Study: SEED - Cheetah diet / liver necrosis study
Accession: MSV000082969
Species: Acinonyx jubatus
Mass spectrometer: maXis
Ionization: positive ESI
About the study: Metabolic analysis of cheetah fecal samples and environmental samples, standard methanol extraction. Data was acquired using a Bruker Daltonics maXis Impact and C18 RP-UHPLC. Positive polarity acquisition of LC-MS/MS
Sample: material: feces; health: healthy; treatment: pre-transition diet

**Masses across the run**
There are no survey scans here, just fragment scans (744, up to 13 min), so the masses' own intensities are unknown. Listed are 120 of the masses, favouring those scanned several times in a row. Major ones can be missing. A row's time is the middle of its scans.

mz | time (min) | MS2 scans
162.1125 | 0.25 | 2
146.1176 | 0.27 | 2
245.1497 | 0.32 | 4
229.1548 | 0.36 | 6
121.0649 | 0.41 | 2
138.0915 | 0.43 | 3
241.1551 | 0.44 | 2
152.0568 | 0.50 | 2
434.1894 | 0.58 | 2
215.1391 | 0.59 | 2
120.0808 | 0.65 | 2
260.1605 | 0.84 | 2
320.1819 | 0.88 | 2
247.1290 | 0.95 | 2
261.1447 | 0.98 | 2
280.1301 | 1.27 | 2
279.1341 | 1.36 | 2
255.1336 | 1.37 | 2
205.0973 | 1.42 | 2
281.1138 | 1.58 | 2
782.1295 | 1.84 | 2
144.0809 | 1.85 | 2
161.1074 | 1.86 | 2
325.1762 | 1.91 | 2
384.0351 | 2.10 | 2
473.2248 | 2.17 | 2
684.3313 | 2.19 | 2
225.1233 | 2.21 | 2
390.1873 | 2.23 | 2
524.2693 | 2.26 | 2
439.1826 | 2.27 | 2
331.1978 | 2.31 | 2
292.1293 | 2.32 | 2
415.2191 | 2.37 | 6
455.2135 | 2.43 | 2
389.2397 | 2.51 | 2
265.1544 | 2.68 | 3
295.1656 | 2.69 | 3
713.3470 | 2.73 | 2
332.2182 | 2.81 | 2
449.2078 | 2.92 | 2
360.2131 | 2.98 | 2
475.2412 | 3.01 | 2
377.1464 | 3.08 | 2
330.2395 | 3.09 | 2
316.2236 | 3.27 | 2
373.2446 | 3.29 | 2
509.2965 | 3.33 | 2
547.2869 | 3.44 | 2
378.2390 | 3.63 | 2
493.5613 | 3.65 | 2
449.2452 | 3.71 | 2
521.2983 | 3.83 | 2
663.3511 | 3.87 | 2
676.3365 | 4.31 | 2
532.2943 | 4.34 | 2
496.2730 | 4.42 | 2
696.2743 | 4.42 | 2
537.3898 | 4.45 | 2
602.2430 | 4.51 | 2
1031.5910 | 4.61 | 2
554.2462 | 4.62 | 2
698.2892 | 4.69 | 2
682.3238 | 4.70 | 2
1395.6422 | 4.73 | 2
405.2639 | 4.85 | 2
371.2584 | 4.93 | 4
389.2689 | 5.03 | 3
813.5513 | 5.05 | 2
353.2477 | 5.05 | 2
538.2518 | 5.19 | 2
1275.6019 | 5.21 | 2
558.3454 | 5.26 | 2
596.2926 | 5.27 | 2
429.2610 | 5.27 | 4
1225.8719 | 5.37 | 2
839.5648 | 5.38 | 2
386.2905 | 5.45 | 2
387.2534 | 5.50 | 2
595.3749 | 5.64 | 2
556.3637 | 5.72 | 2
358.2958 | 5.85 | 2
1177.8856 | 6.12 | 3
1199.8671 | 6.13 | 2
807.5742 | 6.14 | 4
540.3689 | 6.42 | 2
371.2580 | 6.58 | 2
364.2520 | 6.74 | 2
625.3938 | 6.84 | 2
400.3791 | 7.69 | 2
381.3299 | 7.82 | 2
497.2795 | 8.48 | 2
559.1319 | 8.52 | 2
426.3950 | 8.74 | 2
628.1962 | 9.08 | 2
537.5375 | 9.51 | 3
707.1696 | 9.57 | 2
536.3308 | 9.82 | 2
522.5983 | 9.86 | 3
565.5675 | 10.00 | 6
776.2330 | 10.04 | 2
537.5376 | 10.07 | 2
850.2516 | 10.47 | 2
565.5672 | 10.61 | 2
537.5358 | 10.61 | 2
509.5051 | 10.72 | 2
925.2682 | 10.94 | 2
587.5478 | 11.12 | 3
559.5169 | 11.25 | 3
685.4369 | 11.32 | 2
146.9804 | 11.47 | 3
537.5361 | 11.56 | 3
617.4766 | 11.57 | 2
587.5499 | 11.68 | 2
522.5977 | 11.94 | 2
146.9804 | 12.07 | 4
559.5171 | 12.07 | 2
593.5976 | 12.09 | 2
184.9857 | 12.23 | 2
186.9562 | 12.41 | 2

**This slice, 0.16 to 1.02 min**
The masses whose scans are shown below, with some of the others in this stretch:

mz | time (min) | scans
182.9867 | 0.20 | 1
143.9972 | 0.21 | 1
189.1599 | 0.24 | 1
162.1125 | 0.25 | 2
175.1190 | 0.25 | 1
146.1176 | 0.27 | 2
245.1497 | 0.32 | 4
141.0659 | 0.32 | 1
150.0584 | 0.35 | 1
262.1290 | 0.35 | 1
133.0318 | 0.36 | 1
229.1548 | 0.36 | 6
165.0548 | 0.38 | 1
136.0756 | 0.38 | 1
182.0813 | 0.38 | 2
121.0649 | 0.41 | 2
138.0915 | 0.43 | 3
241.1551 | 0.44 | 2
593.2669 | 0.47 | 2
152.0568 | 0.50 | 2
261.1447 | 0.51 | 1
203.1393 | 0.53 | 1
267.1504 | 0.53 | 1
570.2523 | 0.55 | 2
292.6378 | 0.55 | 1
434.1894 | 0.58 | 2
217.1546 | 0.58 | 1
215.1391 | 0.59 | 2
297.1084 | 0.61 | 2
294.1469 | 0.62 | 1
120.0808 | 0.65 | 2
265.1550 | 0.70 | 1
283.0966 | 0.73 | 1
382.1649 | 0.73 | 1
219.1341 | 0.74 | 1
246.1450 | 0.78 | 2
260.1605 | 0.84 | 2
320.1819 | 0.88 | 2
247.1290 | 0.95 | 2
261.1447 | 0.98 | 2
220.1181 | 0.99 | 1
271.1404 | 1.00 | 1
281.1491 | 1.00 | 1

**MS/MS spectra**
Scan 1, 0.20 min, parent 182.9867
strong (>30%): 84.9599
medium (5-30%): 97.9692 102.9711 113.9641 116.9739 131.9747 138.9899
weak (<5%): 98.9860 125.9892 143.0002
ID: Reads as inorganic or metal-containing ion. Estimated probability 0.80.

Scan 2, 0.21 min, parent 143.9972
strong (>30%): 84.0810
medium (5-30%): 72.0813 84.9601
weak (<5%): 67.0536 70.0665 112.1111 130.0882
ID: No confident formula. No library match.

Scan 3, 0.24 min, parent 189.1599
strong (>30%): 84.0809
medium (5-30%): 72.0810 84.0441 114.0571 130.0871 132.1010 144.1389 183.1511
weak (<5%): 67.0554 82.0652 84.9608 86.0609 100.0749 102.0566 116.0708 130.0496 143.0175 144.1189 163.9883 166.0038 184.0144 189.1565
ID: Ion formula C9H21N2O2+; adduct and structure open. A better scan would help confirm this. Estimated probability 0.98.
Possible structures for C9H20N2O2 [M]+ (probability): Nepsilon,nepsilon,nepsilon-trimethyllysine, C[N+](C)(C)CCCCC(N)C(=O)[O-] (19%); other (81%)
Annotated peaks: 72.0810: C4H10N+ (loss of C5H11NO2); 84.0441: C4H6NO+; 84.0809: C5H10N+ (loss of C4H11NO2); 100.0749: C5H10NO+ (loss of C4H11NO); 130.0871: C6H12NO2+ (loss of C3H9N); 144.1389: C8H18NO+ (loss of CH3NO)

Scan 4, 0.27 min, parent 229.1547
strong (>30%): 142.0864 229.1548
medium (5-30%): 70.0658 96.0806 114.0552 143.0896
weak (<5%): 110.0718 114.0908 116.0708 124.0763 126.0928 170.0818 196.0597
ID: Tentatively Tmap, CC(C(=O)N1CCCC1C(=O)[O-])[N+](C)(C)C (C11H21N2O3, [M]+). Estimated probability 0.68.
Possible structures (probability): Tmap, CC(C(=O)N1CCCC1C(=O)[O-])[N+](C)(C)C as [M]+ (68%); C[N+](C)(C)CCC(=O)N1CCCC1C(=O)O as [M]+ (in silico) (3%); other (29%)
Annotated peaks: 70.0658: C4H8N+ (loss of C7H13NO3); 96.0806: C6H10N+ (loss of C5H11NO3); 114.0552: C5H8NO2+ (loss of C6H13NO); 116.0708: C5H10NO2+ (loss of C6H11NO); 124.0763: C7H10NO+ (loss of C4H11NO2); 142.0864: C7H12NO2+ (loss of C4H9NO); 229.1548: precursor

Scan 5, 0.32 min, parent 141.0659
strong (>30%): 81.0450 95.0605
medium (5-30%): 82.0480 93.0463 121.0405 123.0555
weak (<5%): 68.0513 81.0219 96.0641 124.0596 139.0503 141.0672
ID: [M+H]+ of C6H8N2O2, probably imidazole propionate, O=C(O)CCc1c[nH]cn1. Estimated probability 0.71. Likely class: Azoles.
Possible structures for C6H8N2O2 [M+H]+ (probability): imidazole propionate, O=C(O)CCc1c[nH]cn1 (71%); other (29%)
Annotated peaks: 81.0450: C4H5N2+ (*Cc1c[nH]cn1); 95.0605: C5H7N2+ (loss of CH2O2); 123.0555: C6H7N2O+ (loss of H2O); 141.0672: precursor

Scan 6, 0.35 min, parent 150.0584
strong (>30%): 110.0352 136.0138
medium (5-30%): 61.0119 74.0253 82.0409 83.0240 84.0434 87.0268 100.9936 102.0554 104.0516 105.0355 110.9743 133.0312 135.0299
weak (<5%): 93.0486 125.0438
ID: Best ion formula, uncertain: C5H12NO2S+. Much of the strong signal is not assigned to this ion.

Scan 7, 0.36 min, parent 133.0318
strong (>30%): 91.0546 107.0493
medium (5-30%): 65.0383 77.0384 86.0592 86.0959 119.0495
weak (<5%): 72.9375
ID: Best ion formula, uncertain: C5H9O2S+. This ion alone may not settle the call. Much of the strong signal is not assigned to this ion.

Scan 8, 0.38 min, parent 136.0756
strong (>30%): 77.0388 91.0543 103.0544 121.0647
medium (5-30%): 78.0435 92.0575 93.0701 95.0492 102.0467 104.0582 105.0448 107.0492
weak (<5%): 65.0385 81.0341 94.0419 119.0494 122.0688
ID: Ion formula C8H10NO+; adduct and structure open. Possibly formed in the source. Estimated probability 1.00.
Annotated peaks: 77.0388: C6H5+ (loss of C2H5NO); 91.0543: C7H7+ (loss of CH3NO); 93.0701: C7H9+ (loss of HNCO); 95.0492: C6H7O+ (loss of C2H3N); 107.0492: C7H7O+ (loss of CH3N); 119.0494: C8H7O+ (loss of NH3)

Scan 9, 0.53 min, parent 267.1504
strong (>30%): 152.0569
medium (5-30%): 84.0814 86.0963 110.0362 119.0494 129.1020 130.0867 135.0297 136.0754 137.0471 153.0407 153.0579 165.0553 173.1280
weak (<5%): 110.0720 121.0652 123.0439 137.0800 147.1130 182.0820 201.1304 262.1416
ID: Small ions: 136.0754 C8H10NO+, 130.0867 C6H12NO2+, 129.1020 C6H13N2O+, 86.0963 C5H12N+. Often a marker: 136.0754 (tyrosine immonium); isomers are possible. No confident formula. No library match.

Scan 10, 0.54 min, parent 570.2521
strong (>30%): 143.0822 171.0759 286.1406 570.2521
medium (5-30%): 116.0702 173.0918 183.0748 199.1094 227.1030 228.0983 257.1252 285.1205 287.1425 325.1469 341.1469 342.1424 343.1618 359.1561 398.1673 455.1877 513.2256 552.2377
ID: Likely formula C23H35N7O10 ([M+H]+, ion C23H36N7O10+). Estimated probability 0.84.
Annotated peaks: 116.0702: C5H10NO2+; 143.0822: C6H11N2O2+; 171.0759: C7H11N2O3+; 173.0918: C7H13N2O3+; 227.1030: C10H15N2O4+; 228.0983: C9H14N3O4+; 257.1252: C10H17N4O4+; 285.1205: C11H17N4O5+; 325.1469: C9H21N6O7+; 343.1618: C14H23N4O6+; 359.1561: C14H23N4O7+; 398.1673: C16H24N5O7+ (loss of C7H12N2O3); 455.1877: C18H27N6O8+ (loss of C5H9NO2); 570.2521: precursor

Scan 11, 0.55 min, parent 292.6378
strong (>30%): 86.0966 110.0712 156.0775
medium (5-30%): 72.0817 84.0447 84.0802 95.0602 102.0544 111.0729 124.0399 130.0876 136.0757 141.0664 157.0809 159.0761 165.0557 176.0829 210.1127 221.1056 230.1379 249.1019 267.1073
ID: Small ions: 86.0966 C5H12N+, 84.0447 C4H6NO+. Often a marker: 86.0966 (leucine or isoleucine immonium), 84.0447 (glutamate or glutamine fragment); isomers are possible. No confident formula. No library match.

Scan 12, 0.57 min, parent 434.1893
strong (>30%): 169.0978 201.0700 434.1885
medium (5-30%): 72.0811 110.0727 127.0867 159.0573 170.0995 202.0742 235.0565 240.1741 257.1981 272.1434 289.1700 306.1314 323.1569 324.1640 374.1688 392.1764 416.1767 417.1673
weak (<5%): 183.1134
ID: Likely formula C17H31N5O4S2 ([M+H]+, ion C17H32N5O4S2+). Estimated probability 0.83.
Annotated peaks: 72.0811: C4H10N+; 127.0867: C6H11N2O+; 169.0978: C8H13N2O2+; 183.1134: C9H15N2O2+; 235.0565: C8H15N2O2S2+ (loss of C9H17N3O2); 257.1981: C12H25N4O2+ (loss of C5H7NO2S2); 272.1434: C12H22N3O2S+ (loss of C5H10N2O2S); 289.1700: C12H25N4O2S+ (loss of C5H7NO2S); 306.1314: C12H24N3O2S2+ (loss of C5H8N2O2); 323.1569: C12H27N4O2S2+ (loss of C5H5NO2); 374.1688: C15H28N5O2S2+ (loss of C2H4O2); 434.1885: precursor

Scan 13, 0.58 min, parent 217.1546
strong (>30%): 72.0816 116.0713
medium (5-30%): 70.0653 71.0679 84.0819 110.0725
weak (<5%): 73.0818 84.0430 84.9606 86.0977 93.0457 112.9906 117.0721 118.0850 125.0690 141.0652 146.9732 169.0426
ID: Likely formula C10H20N2O3 ([M+H]+, ion C10H21N2O3+). Estimated probability 0.91. Likely class: Carboxylic acids and derivatives. A better scan would help confirm this.
Annotated peaks: 70.0653: C4H8N+ (loss of C6H13NO3); 72.0816: C4H10N+ (loss of C6H11NO3); 93.0457: C5H5N2+; 116.0713: C5H10NO2+ (loss of C5H11NO)

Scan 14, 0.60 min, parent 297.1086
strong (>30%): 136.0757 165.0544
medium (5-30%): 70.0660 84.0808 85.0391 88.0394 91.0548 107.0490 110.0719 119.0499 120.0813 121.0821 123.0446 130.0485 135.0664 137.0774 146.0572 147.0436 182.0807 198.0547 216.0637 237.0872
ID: Tentatively Aspartyltyrosine, NC(CC(=O)O)C(=O)NC(Cc1ccc(O)cc1)C(=O)O or a related isomer (C13H16N2O6, [M+H]+). Estimated probability 0.68. Likely class: Carboxylic acids and derivatives.
Annotated peaks: 70.0660: C4H8N+; 84.0808: C5H10N+; 85.0391: C3H5N2O+; 88.0394: C3H6NO2+; 91.0548: C7H7+; 107.0490: C7H7O+ (loss of C6H10N2O5); 119.0499: C8H7O+ (loss of C5H10N2O5); 120.0813: C8H10N+ (loss of C5H7NO6); 123.0446: C7H7O2+ (loss of C6H10N2O4); 136.0757: C8H10NO+ (loss of C5H7NO5); 147.0436: C9H7O2+ (loss of C4H10N2O4); 165.0544: C9H9O3+ (loss of C4H8N2O3); 182.0807: C9H12NO3+ (loss of C4H5NO3); 198.0547: C12H8NO2+; 216.0637: C9H12O6+•; 237.0872: C11H13N2O4+ (loss of C2H4O2)

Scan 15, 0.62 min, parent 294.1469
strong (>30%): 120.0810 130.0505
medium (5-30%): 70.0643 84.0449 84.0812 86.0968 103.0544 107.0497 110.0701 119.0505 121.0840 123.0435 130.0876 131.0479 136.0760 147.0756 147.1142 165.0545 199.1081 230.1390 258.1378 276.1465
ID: Candidate ion formulas, none certain: C12H25NO5P+ 0.55. If right, neutral C12H24NO5P, [M+H]+. Under C12H25NO5P+: assigned product ions: 136.0760 C8H10NO+, 123.0435 C7H7O2+, 120.0810 C8H10N+, 107.0497 C7H7O+, 103.0544 C8H7+, 86.0968 C5H12N+, 84.0812 C5H10N+, 84.0449 C4H6NO+, 70.0643 C4H8N+. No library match.

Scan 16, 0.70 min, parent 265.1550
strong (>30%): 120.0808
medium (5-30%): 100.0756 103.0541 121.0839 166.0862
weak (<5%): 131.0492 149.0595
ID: Tentatively 2-(5-aminopentanoylamino)-3-phenylpropanoic acid, NCCCCC(=O)NC(Cc1ccccc1)C(=O)O or a related isomer (C14H20N2O3, [M+H]+). Estimated probability 0.52. Likely class: Carboxylic acids and derivatives.
Possible structures for C14H20N2O3 [M+H]+ (probability): 2-(5-aminopentanoylamino)-3-phenylpropanoic acid, NCCCCC(=O)NC(Cc1ccccc1)C(=O)O (24%); 2-(4-aminopentanoylamino)-3-phenylpropanoic acid, CC(N)CCC(=O)NC(Cc1ccccc1)C(=O)O (11%); 2-[(4-amino-2-methylbutanoyl)amino]-3-phenylpropanoic acid, CC(CCN)C(=O)NC(Cc1ccccc1)C(=O)O (4%); other (61%)
Annotated peaks: 100.0756: C5H10NO+ (loss of C9H11NO2); 103.0541: C8H7+ (loss of C6H14N2O3); 120.0808: C8H10N+ (loss of C6H11NO3); 166.0862: C9H12NO2+ (loss of C5H9NO)

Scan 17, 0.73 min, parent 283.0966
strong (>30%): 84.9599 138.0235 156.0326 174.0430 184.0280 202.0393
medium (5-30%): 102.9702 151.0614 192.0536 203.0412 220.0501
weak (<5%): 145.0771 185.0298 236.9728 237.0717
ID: Reads as calcium adduct ion (CaC11H19N2O4+). Estimated probability 0.78.

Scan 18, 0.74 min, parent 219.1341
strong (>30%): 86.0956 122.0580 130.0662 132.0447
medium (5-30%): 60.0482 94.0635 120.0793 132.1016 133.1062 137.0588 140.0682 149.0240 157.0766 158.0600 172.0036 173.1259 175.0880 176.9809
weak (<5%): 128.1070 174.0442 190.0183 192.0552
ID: Likely formula C9H18N2O4 ([M+H]+, ion C9H19N2O4+). Estimated probability 0.93. Likely class: Carboxylic acids and derivatives. A better scan would help confirm this.
Annotated peaks: 86.0956: C5H12N+ (loss of C4H7NO4); 128.1070: C7H14NO+ (loss of C2H5NO3); 130.0662: C9H8N+; 132.1016: C6H14NO2+ (loss of C3H5NO2)

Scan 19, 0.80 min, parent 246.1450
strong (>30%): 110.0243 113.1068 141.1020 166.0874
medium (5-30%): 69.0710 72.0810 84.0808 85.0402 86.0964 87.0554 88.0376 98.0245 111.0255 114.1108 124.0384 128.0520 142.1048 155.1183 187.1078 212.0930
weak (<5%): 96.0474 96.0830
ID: Tentatively Asn-Leu, CC(C)CC(NC(=O)C(N)CC(N)=O)C(=O)O or a related isomer (C10H19N3O4, [M+H]+). Estimated probability 0.63. Likely class: Carboxylic acids and derivatives.
Annotated peaks: 72.0810: C4H10N+ (loss of C6H10N2O4); 84.0808: C5H10N+ (loss of C5H10N2O4); 85.0402: C3H5N2O+ (loss of C7H15NO3); 86.0964: C5H12N+ (loss of C5H8N2O4); 87.0554: C3H7N2O+ (loss of C7H13NO3); 98.0245: C4H4NO2+ (loss of C6H16N2O2); 110.0243: C5H4NO2+; 113.1068: C6H13N2+ (loss of C4H7NO4); 124.0384: C6H6NO2+; 141.1020: C7H13N2O+ (loss of C3H7NO3); 155.1183: C8H15N2O+ (loss of C2H5NO3); 166.0874: C9H12NO2+; 187.1078: C8H15N2O3+ (loss of C2H5NO)

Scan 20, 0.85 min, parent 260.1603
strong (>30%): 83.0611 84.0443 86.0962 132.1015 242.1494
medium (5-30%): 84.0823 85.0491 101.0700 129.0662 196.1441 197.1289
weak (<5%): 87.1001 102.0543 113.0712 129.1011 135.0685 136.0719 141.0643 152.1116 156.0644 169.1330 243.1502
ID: Tentatively Gln-Leu, CC(C)CC(NC(=O)C(N)CCC(N)=O)C(=O)O or a related isomer (C11H21N3O4, [M+H]+). Estimated probability 0.54. Likely class: Carboxylic acids and derivatives.
Annotated peaks: 83.0611: C4H7N2+ (loss of C7H15NO4); 84.0443: C4H6NO+ (loss of C7H16N2O3); 86.0962: C5H12N+ (loss of C6H10N2O4); 102.0543: C4H8NO2+ (loss of C7H14N2O2); 129.0662: C5H9N2O2+ (loss of C6H13NO2); 132.1015: C6H14NO2+ (loss of C5H8N2O2); 169.1330: C9H17N2O+ (loss of C2H5NO3); 196.1441: C10H18N3O+ (loss of CH2O2 + H2O); 197.1289: C10H17N2O2+ (loss of CH5NO2); 242.1494: C11H20N3O3+ (loss of H2O)

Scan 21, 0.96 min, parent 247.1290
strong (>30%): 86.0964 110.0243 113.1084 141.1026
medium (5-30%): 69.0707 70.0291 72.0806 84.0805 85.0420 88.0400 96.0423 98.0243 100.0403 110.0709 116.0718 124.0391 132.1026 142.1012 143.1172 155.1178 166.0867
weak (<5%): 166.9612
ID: Tentatively aspartylleucine, CC(C)CC(NC(=O)C(N)CC(=O)O)C(=O)O or a related isomer (C10H18N2O5, [M+H]+). Estimated probability 0.60. Likely class: Carboxylic acids and derivatives.
Annotated peaks: 69.0707: C5H9+ (loss of C5H10N2O5); 70.0291: C3H4NO+ (loss of C7H15NO4); 72.0806: C4H10N+ (loss of C6H9NO5); 84.0805: C5H10N+ (loss of C5H9NO5); 86.0964: C5H12N+ (loss of C5H7NO5); 88.0400: C3H6NO2+ (loss of C7H13NO3); 98.0243: C4H4NO2+ (loss of C6H15NO3); 100.0403: C4H6NO2+ (loss of C6H13NO3); 110.0243: C5H4NO2+; 124.0391: C6H6NO2+; 132.1026: C6H14NO2+ (loss of C4H5NO3); 141.1026: C7H13N2O+ (loss of C3H6O4); 143.1172: C7H15N2O+ (loss of C3H4O4); 155.1178: C8H15N2O+ (loss of C2H4O4); 166.0867: C9H12NO2+

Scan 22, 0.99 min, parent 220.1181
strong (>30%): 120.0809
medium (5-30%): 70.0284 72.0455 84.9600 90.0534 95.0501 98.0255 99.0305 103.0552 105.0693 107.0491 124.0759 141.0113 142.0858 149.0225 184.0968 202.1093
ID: [M+H]+ of C9H17NO5, probably pantothenic acid, CC(C)(CO)C(O)C(=O)NCCC(=O)O. Estimated probability 0.86.
Possible structures for C9H17NO5 [M+H]+ (probability): pantothenic acid, CC(C)(CO)C(O)C(=O)NCCC(=O)O (86%); other (14%)
Annotated peaks: 70.0284: C3H4NO+ (loss of C6H14O4); 95.0501: C6H7O+; 103.0552: C8H7+; 105.0693: C8H9+; 107.0491: C7H7O+; 120.0809: C8H10N+; 124.0759: C7H10NO+; 142.0858: C7H12NO2+ (loss of C2H6O3); 184.0968: C9H14NO3+ (loss of 2 H2O)

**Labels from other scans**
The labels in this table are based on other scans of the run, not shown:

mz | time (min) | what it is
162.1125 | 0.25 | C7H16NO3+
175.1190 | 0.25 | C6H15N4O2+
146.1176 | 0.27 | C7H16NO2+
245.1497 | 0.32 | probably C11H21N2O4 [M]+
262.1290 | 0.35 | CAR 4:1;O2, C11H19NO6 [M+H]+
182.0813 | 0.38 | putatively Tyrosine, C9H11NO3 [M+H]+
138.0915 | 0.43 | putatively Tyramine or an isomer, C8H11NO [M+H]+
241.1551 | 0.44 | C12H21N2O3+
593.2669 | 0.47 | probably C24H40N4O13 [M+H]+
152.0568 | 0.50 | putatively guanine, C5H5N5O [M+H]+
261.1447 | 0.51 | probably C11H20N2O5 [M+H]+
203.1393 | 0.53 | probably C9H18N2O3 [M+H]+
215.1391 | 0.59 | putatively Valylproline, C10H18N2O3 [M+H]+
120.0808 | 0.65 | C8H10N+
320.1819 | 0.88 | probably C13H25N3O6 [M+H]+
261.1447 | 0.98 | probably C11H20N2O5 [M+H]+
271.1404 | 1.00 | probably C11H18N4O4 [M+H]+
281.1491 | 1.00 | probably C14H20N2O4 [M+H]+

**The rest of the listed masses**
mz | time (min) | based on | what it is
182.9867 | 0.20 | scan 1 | probably an inorganic or metal-containing ion
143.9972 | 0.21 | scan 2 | unlabelled
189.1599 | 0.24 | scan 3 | probably C9H21N2O2+
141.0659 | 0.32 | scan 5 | likely imidazole propionate, C6H8N2O2 [M+H]+
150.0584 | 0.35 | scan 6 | tentatively C5H12NO2S+ (the spectrum may be mixed)
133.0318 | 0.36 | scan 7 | tentatively C5H9O2S+ (the spectrum may be mixed)
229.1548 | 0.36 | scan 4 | tentatively Tmap, C11H21N2O3 [M]+
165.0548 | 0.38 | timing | probably [M+H-NH3]+ of the molecule that gives 182.0813 (putatively Tyrosine)
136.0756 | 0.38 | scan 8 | C8H10NO+
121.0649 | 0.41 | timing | probably [M+H-NH3]+ of the molecule that gives 138.0915 (putatively Tyramine or an isomer)
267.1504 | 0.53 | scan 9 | unlabelled
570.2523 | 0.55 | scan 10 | probably C23H35N7O10 [M+H]+
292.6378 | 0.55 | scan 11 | unlabelled
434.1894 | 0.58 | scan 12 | probably C17H31N5O4S2 [M+H]+
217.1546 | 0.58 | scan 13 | probably C10H20N2O3 [M+H]+
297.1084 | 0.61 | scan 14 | tentatively Aspartyltyrosine or an isomer, C13H16N2O6 [M+H]+
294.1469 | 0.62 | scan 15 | unlabelled
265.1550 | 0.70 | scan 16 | tentatively 2-(5-aminopentanoylamino)-3-phenylpropanoic acid or an isomer, C14H20N2O3 [M+H]+
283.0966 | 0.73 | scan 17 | probably a calcium adduct ion
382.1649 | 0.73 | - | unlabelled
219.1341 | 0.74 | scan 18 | probably C9H18N2O4 [M+H]+
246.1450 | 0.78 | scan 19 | tentatively Asn-Leu or an isomer, C10H19N3O4 [M+H]+
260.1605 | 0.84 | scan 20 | tentatively Gln-Leu or an isomer, C11H21N3O4 [M+H]+
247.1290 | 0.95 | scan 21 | tentatively aspartylleucine or an isomer, C10H18N2O5 [M+H]+
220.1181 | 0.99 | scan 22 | likely pantothenic acid, C9H17NO5 [M+H]+

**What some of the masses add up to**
- At 0.38 min, 2 masses probably come from one molecule, putatively Tyrosine (C9H11NO3): 182.0813 [M+H]+ and 165.0548 [M+H-NH3]+.
- At 0.43 min, 2 masses probably come from one molecule, putatively Tyramine or an isomer (C8H11NO): 138.0915 [M+H]+ and 121.0649 [M+H-NH3]+.